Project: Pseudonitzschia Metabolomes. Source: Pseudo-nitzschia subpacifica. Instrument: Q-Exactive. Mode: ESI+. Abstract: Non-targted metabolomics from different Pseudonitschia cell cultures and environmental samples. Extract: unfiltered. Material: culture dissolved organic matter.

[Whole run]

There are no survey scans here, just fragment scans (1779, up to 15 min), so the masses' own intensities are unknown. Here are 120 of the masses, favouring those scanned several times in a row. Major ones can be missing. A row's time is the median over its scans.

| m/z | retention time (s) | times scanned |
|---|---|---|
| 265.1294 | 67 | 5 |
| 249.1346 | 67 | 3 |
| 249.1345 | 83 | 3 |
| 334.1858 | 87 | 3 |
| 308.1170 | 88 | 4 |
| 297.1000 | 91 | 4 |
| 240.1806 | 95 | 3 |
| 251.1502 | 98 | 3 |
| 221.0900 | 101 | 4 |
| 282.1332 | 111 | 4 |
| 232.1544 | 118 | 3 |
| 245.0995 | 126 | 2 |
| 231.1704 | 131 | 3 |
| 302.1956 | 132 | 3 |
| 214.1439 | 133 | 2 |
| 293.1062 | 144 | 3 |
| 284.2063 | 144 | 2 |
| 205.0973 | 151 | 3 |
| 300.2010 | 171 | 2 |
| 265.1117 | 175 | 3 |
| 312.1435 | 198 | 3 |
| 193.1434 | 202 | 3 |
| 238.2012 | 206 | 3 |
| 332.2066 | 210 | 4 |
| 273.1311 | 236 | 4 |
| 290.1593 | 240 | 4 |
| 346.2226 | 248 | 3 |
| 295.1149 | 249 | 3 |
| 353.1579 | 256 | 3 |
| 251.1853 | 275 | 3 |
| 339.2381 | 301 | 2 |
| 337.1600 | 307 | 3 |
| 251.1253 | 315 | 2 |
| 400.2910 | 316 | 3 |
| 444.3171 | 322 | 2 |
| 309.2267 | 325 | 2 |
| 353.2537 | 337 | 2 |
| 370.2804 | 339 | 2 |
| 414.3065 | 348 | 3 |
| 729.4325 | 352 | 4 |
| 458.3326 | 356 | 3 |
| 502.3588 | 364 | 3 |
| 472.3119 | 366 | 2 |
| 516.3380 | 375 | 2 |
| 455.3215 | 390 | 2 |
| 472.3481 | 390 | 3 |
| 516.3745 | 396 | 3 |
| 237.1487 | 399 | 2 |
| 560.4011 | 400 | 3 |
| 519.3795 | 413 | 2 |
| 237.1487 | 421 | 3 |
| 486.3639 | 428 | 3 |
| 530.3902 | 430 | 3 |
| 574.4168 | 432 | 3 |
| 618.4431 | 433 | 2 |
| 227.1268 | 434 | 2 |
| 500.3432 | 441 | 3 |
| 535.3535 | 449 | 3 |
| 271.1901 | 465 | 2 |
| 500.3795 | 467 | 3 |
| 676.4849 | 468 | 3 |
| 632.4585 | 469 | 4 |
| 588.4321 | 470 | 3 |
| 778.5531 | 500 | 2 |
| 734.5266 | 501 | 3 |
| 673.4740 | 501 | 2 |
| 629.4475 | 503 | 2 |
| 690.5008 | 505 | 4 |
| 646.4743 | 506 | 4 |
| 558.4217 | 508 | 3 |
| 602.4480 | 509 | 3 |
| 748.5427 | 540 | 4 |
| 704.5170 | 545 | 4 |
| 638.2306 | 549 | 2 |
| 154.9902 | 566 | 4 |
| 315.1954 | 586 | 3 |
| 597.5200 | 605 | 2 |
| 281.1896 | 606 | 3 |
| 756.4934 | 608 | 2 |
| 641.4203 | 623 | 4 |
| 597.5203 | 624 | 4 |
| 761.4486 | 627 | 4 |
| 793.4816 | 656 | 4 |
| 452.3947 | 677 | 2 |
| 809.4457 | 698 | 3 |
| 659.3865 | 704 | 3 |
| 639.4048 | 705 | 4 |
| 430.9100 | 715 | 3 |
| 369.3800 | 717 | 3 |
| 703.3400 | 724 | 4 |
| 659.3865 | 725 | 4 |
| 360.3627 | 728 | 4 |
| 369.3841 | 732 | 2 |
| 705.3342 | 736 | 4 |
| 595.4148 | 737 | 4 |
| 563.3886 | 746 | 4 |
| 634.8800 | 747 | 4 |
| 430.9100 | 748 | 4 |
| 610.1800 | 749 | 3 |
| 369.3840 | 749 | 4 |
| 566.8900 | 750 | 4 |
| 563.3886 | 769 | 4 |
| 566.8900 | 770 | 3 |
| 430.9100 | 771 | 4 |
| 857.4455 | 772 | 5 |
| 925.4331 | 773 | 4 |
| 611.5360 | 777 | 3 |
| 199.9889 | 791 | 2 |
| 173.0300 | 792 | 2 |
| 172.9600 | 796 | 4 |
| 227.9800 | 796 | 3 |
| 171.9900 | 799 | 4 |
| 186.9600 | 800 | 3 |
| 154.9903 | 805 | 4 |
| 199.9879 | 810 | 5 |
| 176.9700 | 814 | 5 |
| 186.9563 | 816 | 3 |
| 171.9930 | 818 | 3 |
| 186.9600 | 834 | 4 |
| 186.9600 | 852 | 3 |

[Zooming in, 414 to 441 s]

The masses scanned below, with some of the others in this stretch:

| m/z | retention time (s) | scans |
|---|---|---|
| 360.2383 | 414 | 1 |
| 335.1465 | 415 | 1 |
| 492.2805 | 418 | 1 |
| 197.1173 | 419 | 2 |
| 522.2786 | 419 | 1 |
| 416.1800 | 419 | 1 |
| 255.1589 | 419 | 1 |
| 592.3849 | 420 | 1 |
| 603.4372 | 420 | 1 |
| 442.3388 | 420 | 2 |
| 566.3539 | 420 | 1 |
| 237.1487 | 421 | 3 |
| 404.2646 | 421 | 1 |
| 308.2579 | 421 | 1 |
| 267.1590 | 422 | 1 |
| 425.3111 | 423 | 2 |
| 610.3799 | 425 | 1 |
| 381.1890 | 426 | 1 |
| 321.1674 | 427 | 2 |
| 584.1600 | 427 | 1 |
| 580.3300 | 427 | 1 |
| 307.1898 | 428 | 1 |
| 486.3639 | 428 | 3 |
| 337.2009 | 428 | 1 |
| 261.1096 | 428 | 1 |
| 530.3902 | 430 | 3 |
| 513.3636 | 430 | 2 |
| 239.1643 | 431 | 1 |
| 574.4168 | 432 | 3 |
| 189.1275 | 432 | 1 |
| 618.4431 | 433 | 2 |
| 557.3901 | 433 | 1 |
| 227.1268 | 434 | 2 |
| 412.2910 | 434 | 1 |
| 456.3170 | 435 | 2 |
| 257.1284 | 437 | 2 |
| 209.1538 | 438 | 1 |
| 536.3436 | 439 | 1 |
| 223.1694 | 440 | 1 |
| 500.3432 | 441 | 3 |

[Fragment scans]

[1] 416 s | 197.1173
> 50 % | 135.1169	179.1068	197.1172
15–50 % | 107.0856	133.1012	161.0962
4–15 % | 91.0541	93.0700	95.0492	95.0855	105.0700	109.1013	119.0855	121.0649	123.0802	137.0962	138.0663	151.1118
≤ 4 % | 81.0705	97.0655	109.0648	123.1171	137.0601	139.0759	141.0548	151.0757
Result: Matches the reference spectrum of Loliolide. Formula C11H16O3, ion [M+H]+, structure CC1(C)CC(O)CC2(C)OC(=O)C=C12. Class: Organoheterocyclic compounds / Benzofurans.

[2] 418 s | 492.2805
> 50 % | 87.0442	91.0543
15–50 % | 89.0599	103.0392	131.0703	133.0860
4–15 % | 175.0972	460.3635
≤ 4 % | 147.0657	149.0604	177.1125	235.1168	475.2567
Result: Fragment formulas: 133.0860 C6H13O3+, 131.0703 C6H11O3+, 103.0392 C4H7O3+, 91.0543 C7H7+, 89.0599 C4H9O2+, 87.0442 C4H7O2+. C23H42NO10+; most likely C23H38O10 as [M+NH4]+. No structure assigned. Class: Benzene and substituted derivatives.
Ranked candidates for C23H38O10 [M+NH4]+: O=C(O)COCCOCCOCCOCCOCCOCCOCCOCc1ccccc1, p=0.18; O=C(COCCOCCOCCOCCOCCOCCOCCO)OCc1ccccc1 (in silico), p=0.15; none of these, p=0.67

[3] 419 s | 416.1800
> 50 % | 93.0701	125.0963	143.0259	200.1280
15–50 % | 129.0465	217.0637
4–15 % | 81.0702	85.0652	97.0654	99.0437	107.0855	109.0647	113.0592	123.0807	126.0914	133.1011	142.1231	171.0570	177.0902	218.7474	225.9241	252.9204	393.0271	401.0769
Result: By mass alone: 126.0914 C7H12NO+, 125.0963 C8H13O+, 109.0647 C7H9O+, 93.0701 C7H9+, 81.0702 C6H9+. No formula scored well. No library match.

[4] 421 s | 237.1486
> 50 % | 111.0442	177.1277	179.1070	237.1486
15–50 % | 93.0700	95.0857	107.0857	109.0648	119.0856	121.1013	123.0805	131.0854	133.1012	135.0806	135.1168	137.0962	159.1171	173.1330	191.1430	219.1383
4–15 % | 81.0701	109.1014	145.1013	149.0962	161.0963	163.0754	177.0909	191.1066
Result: Assigned ions: 179.1070 C11H15O2+, 177.1277 C12H17O+, 111.0442 C6H7O2+. C14H21O3+; most likely C14H20O3 as [M+H]+. No structure assigned.

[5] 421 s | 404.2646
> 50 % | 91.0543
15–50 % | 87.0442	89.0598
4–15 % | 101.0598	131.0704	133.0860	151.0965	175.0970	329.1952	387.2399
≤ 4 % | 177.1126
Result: Assigned product ions: 91.0543 C7H7+, 89.0598 C4H9O2+, 87.0442 C4H7O2+. C20H38NO7+; most likely C20H34O7 as [M+NH4]+. No structure assigned.

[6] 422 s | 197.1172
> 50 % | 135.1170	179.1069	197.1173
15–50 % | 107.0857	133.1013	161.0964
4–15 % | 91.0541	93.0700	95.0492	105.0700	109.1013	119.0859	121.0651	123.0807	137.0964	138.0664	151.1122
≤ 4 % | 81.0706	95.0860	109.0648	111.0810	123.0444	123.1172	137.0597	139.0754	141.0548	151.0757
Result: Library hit: Loliolide; C11H16O3; [M+H]+; OC1CC(C)(C)C2=CC(=O)OC2(C)C1. Compound class: Organoheterocyclic compounds / Benzofurans.

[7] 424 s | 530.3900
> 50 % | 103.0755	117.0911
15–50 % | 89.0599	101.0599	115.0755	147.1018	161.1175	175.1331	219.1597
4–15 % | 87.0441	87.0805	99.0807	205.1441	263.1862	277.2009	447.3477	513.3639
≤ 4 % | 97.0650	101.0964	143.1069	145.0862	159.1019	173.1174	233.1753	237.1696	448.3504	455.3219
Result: Peaks explained: 117.0911 C6H13O2+, 103.0755 C5H11O2+. C25H56NO10+; most likely C25H52O10 as [M+NH4]+. No structure assigned. Class: Organooxygen compounds.

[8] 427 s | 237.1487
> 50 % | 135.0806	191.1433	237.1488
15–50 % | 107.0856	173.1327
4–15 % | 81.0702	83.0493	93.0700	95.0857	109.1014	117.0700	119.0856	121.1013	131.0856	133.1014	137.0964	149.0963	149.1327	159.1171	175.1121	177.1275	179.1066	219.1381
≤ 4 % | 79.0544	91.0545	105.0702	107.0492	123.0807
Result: Fragment formulas: 191.1433 C13H19O+, 135.0806 C9H11O+. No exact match. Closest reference: Terrecyclic Acid, C=C1C(=O)CC2C3CCC(C(=O)O)C12CC3(C)C ([M+H]+ 249.1485), shifted by -12.0000 (-C). Formula C14H20O3, [M+H]+. The scaffold is a hypothesis.

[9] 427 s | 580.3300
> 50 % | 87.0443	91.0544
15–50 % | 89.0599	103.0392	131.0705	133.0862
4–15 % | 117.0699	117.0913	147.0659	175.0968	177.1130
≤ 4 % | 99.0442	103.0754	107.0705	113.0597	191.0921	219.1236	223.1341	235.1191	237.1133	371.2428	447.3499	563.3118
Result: Peaks explained: 103.0392 C4H7O3+, 91.0544 C7H7+, 87.0443 C4H7O2+. C27H50NO12+; most likely C27H46O12 as [M+NH4]+. No structure assigned. Class: Benzene and substituted derivatives.
Ranked candidates for C27H46O12 [M+NH4]+: O=C(O)COCCOCCOCCOCCOCCOCCOCCOCCOCCOCc1ccccc1, p=0.48; O=C(COCCOCCOCCOCCOCCOCCOCCOCCOCCO)OCc1ccccc1 (in silico), p=0.05; none of these, p=0.47

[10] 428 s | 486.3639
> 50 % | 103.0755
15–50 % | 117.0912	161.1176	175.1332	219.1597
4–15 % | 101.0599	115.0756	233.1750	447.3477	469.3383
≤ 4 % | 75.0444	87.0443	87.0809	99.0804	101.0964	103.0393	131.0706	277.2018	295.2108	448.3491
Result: Fragment formulas: 161.1176 C8H17O3+, 117.0912 C6H13O2+, 103.0755 C5H11O2+. C23H52NO9+; most likely C23H48O9 as [M+NH4]+. No structure assigned.

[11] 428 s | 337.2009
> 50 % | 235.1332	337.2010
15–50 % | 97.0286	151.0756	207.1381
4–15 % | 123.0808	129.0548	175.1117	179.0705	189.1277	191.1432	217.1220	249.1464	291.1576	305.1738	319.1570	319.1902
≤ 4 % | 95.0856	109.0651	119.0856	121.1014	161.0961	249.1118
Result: The ion is C19H29O5+.

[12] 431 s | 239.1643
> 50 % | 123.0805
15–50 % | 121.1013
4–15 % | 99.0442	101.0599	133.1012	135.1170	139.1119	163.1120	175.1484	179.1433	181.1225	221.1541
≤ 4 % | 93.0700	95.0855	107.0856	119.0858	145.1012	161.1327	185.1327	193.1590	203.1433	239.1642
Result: The ion is C14H23O3+.

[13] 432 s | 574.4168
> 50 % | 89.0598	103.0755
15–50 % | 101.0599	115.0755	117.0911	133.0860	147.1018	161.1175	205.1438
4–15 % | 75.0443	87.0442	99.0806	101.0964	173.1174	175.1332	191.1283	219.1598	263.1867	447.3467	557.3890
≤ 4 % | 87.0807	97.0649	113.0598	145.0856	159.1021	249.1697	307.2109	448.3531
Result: C27H60NO11+; most likely C27H56O11 as [M+NH4]+. No structure assigned. Class: Organooxygen compounds.

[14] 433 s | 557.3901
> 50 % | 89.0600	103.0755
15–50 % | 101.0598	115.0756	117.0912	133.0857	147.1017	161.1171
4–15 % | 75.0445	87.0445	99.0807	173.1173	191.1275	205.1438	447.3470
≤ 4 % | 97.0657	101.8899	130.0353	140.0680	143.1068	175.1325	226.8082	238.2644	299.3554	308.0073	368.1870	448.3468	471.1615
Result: Elutes with scan 13, and together they fit one molecule, C27H56O11, as [M+NH4]+ there and [M+H]+ here. That would make the ion C27H57O11+.

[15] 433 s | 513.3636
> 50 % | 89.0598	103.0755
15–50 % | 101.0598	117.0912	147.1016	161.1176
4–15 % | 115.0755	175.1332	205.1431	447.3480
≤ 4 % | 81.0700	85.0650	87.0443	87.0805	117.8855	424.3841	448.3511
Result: Appears at about the same time as scan 7, and together they fit one molecule, C25H52O10, as [M+NH4]+ there and [M+H]+ here. That would make the ion C25H53O10+.

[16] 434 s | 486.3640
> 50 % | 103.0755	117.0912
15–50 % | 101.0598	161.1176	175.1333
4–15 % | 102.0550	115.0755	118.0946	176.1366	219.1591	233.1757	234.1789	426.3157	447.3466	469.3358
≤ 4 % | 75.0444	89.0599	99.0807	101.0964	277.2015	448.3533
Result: C23H52NO9+; most likely C23H48O9 as [M+NH4]+. No structure assigned.

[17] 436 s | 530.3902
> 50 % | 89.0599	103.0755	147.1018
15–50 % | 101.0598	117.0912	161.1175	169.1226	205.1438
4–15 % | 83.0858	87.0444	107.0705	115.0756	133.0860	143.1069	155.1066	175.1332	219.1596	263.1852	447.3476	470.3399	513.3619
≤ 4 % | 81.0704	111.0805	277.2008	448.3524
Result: Peaks explained: 103.0755 C5H11O2+, 89.0599 C4H9O2+. C25H56NO10+; most likely C25H52O10 as [M+NH4]+. No structure assigned. Class: Organooxygen compounds.

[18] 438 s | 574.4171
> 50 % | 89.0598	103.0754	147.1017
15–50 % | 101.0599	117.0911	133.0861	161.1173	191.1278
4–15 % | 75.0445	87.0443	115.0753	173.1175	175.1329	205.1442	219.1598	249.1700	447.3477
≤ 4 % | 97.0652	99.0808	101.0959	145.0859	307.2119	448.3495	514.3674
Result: Peaks explained: 147.1017 C7H15O3+, 133.0861 C6H13O3+, 103.0754 C5H11O2+, 89.0598 C4H9O2+. C27H60NO11+; most likely C27H56O11 as [M+NH4]+. No structure assigned. Class: Organooxygen compounds.

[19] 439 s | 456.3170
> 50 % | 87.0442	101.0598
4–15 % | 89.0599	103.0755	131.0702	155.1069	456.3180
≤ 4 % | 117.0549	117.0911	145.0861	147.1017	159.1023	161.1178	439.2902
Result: C21H46NO9+; most likely C21H42O9 as [M+NH4]+. No structure assigned.

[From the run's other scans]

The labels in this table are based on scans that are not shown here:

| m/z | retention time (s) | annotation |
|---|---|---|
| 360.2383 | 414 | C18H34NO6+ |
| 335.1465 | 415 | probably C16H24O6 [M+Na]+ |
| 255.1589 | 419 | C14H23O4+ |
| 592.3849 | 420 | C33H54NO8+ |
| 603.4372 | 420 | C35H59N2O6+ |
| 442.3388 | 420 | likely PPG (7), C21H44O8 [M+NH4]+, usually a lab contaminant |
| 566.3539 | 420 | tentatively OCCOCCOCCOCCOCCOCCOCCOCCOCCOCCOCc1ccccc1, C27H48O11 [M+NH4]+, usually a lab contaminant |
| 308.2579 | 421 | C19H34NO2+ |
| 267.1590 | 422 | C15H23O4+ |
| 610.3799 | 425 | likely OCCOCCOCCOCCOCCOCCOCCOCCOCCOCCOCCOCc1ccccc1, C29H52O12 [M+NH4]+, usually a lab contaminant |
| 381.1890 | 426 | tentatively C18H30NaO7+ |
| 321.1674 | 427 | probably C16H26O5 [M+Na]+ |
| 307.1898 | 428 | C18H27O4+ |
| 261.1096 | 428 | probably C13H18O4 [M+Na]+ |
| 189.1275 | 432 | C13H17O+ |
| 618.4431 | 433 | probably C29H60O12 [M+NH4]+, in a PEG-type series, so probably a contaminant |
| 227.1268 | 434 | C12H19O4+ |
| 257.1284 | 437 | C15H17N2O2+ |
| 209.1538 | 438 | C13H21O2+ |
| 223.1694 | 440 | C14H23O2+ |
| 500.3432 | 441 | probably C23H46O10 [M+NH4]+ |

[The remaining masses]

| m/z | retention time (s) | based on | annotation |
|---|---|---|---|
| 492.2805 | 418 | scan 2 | probably C23H38O10 [M+NH4]+, in a PEG-type series, so probably a contaminant |
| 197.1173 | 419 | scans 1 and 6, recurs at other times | putatively Loliolide, C11H16O3 [M+H]+ (perhaps background, or a peak's tail) |
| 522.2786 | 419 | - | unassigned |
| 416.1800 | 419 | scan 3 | unassigned |
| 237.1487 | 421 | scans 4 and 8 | probably C14H20O3 [M+H]+ |
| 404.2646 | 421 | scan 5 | probably C20H34O7 [M+NH4]+ |
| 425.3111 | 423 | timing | probably [M+H]+ of the molecule that gives 442.3388 (likely PPG (7)), usually a lab contaminant |
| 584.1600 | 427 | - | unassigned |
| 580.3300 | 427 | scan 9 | probably C27H46O12 [M+NH4]+ |
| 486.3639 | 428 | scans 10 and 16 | probably C23H48O9 [M+NH4]+, in a PEG-type series, so probably a contaminant |
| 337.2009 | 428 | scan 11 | C19H29O5+ |
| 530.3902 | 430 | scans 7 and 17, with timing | probably [M+NH4]+ of the molecule that gives 513.3636 (C25H52O10) |
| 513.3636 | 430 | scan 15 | probably C25H52O10 [M+H]+ |
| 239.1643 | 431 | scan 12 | C14H23O3+ |
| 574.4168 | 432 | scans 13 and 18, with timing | probably [M+NH4]+ of the molecule that gives 557.3901 (C27H56O11) |
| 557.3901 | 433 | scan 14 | probably C27H56O11 [M+H]+ |
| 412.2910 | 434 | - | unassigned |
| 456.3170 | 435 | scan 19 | probably C21H42O9 [M+NH4]+ |
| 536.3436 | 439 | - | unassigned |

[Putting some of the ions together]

- At 420 s, 2 masses probably come from one molecule, likely PPG (7) (C21H44O8), usually a lab contaminant: 442.3388 [M+NH4]+ and 425.3111 [M+H]+.
- At 430 s, 2 masses probably come from one molecule, C25H52O10: 513.3636 [M+H]+ and 530.3902 [M+NH4]+.
- At 433 s, 2 masses probably come from one molecule, C27H56O11: 557.3901 [M+H]+ and 574.4168 [M+NH4]+.